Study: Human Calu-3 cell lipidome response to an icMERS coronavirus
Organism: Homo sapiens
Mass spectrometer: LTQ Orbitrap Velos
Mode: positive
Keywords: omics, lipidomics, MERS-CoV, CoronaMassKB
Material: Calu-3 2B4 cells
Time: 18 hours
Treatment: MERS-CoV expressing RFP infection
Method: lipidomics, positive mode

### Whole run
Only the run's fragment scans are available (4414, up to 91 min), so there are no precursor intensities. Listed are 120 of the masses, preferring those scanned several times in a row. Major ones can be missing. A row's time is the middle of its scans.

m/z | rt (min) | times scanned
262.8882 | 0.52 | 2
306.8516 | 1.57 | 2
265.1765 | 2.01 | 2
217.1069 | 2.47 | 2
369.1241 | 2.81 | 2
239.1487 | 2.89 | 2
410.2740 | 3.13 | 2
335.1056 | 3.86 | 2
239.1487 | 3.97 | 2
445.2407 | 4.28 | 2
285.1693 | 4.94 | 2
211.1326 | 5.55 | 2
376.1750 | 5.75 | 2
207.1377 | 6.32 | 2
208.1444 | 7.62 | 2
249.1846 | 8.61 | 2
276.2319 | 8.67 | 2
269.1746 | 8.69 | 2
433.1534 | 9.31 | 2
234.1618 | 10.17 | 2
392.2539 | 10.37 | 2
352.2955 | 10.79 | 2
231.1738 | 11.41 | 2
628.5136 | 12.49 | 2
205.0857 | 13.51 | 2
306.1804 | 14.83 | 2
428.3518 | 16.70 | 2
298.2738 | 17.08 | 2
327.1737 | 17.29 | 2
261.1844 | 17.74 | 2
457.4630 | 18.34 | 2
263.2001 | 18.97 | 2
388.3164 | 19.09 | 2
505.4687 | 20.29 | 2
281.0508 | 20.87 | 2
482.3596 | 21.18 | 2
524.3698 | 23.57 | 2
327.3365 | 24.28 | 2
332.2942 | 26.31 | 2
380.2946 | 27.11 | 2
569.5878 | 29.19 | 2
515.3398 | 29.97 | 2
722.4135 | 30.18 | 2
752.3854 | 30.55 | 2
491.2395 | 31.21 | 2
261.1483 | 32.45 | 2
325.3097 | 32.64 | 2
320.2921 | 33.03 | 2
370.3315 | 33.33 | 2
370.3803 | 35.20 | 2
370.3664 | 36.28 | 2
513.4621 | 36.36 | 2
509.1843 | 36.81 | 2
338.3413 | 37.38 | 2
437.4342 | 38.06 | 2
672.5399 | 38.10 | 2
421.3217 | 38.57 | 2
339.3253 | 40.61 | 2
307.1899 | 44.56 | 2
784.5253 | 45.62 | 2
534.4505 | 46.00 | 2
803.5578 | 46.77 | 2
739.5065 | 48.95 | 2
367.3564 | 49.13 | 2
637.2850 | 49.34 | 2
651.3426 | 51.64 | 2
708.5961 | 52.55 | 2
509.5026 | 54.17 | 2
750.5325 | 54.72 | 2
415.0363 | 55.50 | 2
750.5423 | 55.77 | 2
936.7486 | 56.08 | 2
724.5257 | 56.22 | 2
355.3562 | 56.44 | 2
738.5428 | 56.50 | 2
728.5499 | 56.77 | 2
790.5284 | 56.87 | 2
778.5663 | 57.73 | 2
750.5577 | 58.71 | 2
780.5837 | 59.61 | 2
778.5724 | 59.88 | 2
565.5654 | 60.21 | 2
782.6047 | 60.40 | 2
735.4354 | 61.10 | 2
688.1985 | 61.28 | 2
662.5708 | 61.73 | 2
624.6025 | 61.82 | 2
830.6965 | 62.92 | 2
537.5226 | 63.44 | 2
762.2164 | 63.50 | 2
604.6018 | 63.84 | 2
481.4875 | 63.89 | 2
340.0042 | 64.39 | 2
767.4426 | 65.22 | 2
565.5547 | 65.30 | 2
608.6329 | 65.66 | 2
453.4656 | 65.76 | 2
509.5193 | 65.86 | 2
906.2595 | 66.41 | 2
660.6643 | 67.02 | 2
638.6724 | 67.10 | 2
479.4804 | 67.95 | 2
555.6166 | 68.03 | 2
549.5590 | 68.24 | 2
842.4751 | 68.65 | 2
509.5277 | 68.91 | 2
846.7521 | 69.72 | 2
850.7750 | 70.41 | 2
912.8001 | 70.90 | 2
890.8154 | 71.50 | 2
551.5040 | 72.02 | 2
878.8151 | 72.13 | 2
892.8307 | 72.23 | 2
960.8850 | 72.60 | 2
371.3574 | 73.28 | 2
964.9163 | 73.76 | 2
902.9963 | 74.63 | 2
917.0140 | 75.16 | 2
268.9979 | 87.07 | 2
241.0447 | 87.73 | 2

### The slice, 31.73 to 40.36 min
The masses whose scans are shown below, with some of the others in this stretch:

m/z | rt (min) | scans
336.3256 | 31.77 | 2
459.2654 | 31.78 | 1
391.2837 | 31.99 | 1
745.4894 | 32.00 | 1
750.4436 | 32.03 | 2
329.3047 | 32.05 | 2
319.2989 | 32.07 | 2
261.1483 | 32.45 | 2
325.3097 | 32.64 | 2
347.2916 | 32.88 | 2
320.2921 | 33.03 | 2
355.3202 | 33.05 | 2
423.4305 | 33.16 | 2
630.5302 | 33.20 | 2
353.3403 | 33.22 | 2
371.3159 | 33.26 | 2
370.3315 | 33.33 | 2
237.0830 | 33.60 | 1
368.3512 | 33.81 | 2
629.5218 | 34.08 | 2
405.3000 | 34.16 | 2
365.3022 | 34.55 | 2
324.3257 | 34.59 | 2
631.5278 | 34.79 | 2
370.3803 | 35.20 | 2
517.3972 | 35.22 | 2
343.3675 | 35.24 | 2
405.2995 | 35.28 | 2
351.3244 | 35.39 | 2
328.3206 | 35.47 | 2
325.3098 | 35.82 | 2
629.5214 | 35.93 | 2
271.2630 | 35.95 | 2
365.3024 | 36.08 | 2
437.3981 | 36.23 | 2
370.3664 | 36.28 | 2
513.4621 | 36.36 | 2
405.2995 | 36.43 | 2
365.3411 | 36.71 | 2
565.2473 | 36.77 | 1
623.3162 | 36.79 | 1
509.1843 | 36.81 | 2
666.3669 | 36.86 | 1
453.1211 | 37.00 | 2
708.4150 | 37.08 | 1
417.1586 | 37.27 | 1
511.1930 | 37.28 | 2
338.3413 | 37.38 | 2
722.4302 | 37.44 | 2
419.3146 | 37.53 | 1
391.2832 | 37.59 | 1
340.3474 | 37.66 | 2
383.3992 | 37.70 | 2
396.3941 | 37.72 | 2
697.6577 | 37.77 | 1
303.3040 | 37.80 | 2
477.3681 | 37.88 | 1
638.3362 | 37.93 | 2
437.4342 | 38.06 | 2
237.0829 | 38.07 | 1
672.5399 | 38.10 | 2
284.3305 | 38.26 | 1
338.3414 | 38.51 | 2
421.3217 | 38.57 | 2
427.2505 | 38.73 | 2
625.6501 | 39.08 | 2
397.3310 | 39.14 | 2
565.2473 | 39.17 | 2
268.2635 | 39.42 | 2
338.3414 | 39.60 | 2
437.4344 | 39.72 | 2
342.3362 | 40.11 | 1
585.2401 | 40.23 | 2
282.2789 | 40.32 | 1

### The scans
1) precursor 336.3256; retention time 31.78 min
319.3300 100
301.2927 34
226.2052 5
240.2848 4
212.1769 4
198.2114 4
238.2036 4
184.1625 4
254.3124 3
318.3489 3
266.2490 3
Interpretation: Ion formula C22H42NO+; adduct and structure open. A better scan would help confirm this. Much of the strong signal is not assigned to this ion.

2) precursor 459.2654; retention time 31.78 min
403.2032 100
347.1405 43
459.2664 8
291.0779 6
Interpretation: Best ion formula, uncertain: C27H40O4P+.
Peaks: 459.2664 C27H40O4P+ (precursor) | 403.2032 C23H32O4P+ loss of C4H8 | 347.1405 C19H24O4P+ | 291.0779 C15H16O4P+

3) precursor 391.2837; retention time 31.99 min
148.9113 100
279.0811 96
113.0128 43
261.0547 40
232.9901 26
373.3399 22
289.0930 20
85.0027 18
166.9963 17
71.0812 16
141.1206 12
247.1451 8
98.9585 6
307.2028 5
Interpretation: Best ion formula, uncertain: C24H39O4+. Much of the strong signal is not assigned to this ion.

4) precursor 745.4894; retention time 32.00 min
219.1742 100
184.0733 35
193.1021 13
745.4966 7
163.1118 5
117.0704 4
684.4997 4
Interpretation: Formula candidates: C42H70N2O7P+, score 0.09. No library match.

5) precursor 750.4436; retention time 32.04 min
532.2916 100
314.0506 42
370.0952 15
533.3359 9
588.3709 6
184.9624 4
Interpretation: C44H61N3NaO6+; most likely C44H61N3O6 as [M+Na]+. No structure assigned. A better scan would help confirm this.
Ranked candidates for C44H61N3O6 [M+Na]+: CC(C)(C)c1cc(Cn2c(=O)n(Cc3cc(C(C)(C)C)c(O)c(C(C)(C)C)c3)c(=O)n(Cc3cc(C(C)(C)C)c(O)c(C(C)(C)C)c3)c2=O)ccc1O (17%) | something else (83%)
Peaks: 532.2916 C33H39N3NaO2+ | 314.0506 C13H11N2NaO6+•

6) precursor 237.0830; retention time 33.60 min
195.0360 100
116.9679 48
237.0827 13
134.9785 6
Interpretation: Likely inorganic or metal-containing ion.

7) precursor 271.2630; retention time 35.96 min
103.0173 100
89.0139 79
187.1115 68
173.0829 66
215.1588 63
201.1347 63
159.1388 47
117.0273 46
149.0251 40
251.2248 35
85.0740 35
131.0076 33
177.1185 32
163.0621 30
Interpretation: Best ion formula, uncertain: C17H35O2+. Much of the strong signal is not assigned to this ion.

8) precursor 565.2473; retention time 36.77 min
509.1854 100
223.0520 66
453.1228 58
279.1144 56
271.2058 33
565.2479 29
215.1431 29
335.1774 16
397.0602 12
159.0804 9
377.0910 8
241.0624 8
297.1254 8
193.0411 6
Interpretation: Best ion formula, uncertain: C29H43O7P2+.
Peaks: 565.2479 C29H43O7P2+ (precursor) | 509.1854 C25H35O7P2+ loss of C4H8 | 453.1228 C21H27O7P2+ | 397.0602 C17H19O7P2+ | 377.0910 C15H23O7P2+ | 335.1774 C19H28O3P+ | 297.1254 C15H22O4P+ | 279.1144 C15H20O3P+ | 271.2058 C19H27O+ | 241.0624 C11H14O4P+ | 223.0520 C11H12O3P+ | 215.1431 C15H19O+ | 159.0804 C11H11O+

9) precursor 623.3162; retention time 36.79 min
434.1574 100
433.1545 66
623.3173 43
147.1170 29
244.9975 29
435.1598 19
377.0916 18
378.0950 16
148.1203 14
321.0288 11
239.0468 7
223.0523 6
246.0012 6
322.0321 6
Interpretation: Best ion formula, uncertain: C33H51O7P2+. What was isolated is the M+2 isotope of that ion.

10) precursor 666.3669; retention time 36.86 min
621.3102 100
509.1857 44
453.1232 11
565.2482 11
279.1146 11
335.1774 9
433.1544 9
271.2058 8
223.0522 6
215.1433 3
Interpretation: Mass differences fit C2H7N to 621.3102. Formula candidates: C35H58NO7P2+, score 0.39. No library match.

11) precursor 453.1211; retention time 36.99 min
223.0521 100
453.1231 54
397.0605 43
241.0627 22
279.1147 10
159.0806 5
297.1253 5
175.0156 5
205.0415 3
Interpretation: Formula candidates: C21H27O7P2+, score 0.15. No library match.

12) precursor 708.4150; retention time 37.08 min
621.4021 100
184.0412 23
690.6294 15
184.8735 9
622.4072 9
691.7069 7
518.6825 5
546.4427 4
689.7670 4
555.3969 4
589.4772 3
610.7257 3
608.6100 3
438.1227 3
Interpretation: Formula candidates: C38H64NO7P2+, score 0.09. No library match.

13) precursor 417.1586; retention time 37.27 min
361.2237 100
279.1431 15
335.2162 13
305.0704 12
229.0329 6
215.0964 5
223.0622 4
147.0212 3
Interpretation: Best ion formula, uncertain: C19H31O6P2+. A better scan would help confirm this. Much of the strong signal is not assigned to this ion.

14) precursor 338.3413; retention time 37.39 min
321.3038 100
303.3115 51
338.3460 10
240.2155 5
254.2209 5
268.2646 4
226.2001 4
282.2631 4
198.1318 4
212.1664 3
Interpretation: Best ion formula, uncertain: C22H44NO+.

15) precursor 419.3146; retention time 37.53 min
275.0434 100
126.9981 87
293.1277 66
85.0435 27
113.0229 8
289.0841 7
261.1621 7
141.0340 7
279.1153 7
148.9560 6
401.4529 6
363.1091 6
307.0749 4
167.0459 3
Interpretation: Ion formula C26H43O4+; adduct and structure open. A better scan would help confirm this. Much of the strong signal is not assigned to this ion.

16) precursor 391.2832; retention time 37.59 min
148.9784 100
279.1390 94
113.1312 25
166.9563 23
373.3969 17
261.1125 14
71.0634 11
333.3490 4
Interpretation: Best ion formula, uncertain: C24H39O4+. A better scan would help confirm this. Much of the strong signal is not assigned to this ion.

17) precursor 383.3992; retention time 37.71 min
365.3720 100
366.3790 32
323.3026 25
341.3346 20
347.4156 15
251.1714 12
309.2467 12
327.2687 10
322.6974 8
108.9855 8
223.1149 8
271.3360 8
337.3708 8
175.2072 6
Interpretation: Best ion formula, uncertain: C24H51N2O+. A better scan would help confirm this.

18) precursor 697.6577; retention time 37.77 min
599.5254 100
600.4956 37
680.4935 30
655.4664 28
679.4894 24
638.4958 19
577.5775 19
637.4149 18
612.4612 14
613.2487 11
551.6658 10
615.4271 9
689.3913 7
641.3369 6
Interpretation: Ion formula C44H86N2NaO2+; adduct and structure open. Another ion of the same compound would help confirm this. Much of the strong signal is not assigned to this ion.

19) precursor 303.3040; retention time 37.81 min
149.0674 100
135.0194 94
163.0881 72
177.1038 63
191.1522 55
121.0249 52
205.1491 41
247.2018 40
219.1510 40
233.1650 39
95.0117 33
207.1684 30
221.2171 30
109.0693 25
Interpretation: Ion formula C22H39+; adduct and structure open. A better scan would help confirm this. Much of the strong signal is not assigned to this ion.

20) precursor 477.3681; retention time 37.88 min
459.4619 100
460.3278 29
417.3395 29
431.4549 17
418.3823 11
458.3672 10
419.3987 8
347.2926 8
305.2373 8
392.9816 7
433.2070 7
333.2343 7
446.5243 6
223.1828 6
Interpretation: Best ion formula, uncertain: C28H49N2O4+. A better scan would help confirm this.

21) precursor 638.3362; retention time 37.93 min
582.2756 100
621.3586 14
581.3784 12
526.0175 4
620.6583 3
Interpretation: Best ion formula, uncertain: C33H54NO7P2+. Another ion of the same compound would help confirm this.
Peaks: 582.2756 C29H46NO7P2+ loss of C4H8

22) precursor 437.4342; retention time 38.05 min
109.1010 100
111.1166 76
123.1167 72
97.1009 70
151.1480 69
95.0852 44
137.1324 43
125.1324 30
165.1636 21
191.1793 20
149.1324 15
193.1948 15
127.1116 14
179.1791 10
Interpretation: C29H57O2+; most likely C29H56O2 as [M+H]+. No structure assigned.
Peaks: 193.1948 C14H25+ | 191.1793 C14H23+ | 179.1791 C13H23+ | 165.1636 C12H21+ | 151.1480 C11H19+ | 149.1324 C11H17+ | 137.1324 C10H17+ | 127.1116 C8H15O+ | 125.1324 C9H17+ | 123.1167 C9H15+ | 111.1166 C8H15+ | 109.1010 C8H13+ | 97.1009 C7H13+ | 95.0852 C7H11+

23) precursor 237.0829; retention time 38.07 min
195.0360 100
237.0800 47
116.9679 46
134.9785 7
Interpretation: Likely inorganic or metal-containing ion.

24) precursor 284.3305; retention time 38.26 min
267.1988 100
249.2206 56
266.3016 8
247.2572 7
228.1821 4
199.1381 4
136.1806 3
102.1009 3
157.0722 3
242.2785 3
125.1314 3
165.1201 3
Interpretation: Best ion formula, uncertain: C19H42N+.

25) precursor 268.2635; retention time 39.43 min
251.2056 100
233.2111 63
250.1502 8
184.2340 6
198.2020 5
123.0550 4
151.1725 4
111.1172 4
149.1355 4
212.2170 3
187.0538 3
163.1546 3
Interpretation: Best ion formula, uncertain: C17H34NO+. A better scan would help confirm this. Much of the strong signal is not assigned to this ion.

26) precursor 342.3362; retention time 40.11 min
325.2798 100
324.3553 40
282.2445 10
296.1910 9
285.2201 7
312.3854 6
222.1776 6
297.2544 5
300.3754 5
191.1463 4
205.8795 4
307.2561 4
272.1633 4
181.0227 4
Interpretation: Best ion formula, uncertain: C21H44NO2+.

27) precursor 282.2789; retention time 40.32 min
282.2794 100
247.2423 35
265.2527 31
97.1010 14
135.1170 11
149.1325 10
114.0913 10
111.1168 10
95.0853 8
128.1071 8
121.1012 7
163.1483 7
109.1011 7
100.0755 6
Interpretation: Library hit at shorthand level: FA 18:1 amide | C18H35NO | [M+H]+. Belongs to fatty acid amide.
Peaks: 282.2794 C18H36NO+ (precursor) | 265.2527 C18H33O+ loss of NH3 | 247.2423 C18H31+ loss of H2O + NH3 | 149.1325 C11H17+ | 135.1170 C10H15+ | 128.1071 C7H14NO+ | 121.1012 C9H13+ | 114.0913 C6H12NO+ | 111.1168 C8H15+ | 109.1011 C8H13+ | 100.0755 C5H10NO+ | 97.1010 C7H13+ | 95.0853 C7H11+

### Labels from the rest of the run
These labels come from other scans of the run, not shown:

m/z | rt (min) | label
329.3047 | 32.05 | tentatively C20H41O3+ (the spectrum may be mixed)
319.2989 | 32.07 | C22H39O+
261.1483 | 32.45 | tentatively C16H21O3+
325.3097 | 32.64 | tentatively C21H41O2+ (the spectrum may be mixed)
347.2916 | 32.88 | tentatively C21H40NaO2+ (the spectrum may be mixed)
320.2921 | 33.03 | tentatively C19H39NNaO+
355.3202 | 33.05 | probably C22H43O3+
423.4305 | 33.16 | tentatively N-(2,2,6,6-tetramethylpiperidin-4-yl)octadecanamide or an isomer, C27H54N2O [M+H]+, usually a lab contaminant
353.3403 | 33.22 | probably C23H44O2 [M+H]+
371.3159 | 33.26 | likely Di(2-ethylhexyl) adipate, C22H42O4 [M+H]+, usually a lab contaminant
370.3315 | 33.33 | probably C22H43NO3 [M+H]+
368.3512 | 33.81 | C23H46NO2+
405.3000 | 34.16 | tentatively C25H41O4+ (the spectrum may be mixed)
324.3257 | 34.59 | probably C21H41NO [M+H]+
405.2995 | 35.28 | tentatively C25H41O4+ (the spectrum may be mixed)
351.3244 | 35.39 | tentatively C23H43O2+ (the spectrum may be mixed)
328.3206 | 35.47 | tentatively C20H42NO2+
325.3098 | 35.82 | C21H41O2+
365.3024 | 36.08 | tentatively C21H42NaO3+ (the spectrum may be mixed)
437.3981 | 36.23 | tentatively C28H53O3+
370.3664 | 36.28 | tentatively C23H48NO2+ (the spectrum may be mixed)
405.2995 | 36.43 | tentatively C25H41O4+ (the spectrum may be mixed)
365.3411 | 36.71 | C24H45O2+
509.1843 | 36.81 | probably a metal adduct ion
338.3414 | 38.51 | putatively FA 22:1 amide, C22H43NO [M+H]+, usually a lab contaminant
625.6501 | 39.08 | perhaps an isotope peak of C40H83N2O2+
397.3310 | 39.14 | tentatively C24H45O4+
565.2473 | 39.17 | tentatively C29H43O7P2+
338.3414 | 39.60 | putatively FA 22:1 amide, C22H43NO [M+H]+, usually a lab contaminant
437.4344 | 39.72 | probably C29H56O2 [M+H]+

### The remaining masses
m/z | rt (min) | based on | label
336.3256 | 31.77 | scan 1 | probably C22H42NO+ (the spectrum may be mixed)
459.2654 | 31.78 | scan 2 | tentatively C27H40O4P+
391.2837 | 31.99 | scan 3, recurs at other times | tentatively C24H39O4+ (the spectrum may be mixed) (perhaps background, or a peak's tail)
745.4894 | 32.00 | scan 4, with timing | probably [M+NH4]+ of the molecule that gives 750.4436 (C44H61N3O6)
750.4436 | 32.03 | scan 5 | probably C44H61N3O6 [M+Na]+
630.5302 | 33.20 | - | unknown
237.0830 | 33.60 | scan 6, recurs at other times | probably an inorganic or metal-containing ion (perhaps background, or a peak's tail)
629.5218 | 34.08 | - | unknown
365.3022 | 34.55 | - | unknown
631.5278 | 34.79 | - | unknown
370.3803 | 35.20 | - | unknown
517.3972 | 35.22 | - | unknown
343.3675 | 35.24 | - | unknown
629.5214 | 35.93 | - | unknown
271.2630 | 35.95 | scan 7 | tentatively C17H35O2+ (the spectrum may be mixed)
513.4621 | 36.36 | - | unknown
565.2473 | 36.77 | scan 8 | tentatively C29H43O7P2+
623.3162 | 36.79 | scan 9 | perhaps an isotope peak of C33H51O7P2+
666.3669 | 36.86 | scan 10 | unknown
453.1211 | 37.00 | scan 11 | unknown
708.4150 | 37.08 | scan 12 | unknown
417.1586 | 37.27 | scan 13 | tentatively C19H31O6P2+ (the spectrum may be mixed)
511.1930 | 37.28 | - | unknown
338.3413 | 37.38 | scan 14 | tentatively C22H44NO+
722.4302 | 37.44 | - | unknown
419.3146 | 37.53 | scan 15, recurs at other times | probably C26H43O4+ (the spectrum may be mixed) (perhaps background, or a peak's tail)
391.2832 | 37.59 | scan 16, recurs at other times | tentatively C24H39O4+ (the spectrum may be mixed) (perhaps background, or a peak's tail)
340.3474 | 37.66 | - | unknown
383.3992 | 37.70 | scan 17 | tentatively C24H51N2O+
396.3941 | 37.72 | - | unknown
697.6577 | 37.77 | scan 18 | probably C44H86N2NaO2+ (the spectrum may be mixed)
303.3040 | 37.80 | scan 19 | probably C22H39+ (the spectrum may be mixed)
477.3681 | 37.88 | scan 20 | tentatively C28H49N2O4+
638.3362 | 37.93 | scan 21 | tentatively C33H54NO7P2+
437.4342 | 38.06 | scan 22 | probably C29H56O2 [M+H]+
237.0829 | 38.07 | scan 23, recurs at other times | probably an inorganic or metal-containing ion (perhaps background, or a peak's tail)
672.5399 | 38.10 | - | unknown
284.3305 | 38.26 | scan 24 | tentatively C19H42N+
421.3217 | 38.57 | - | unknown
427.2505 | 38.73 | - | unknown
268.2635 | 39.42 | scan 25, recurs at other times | tentatively C17H34NO+ (the spectrum may be mixed) (perhaps background, or a peak's tail)
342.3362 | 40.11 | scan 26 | tentatively C21H44NO2+
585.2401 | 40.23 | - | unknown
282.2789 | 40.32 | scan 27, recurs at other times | putatively FA 18:1 amide, C18H35NO [M+H]+, usually a lab contaminant (perhaps background, or a peak's tail)

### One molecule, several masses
- At 32.03 min, 2 masses probably come from one molecule, C44H61N3O6: 750.4436 [M+Na]+ and 745.4894 [M+NH4]+.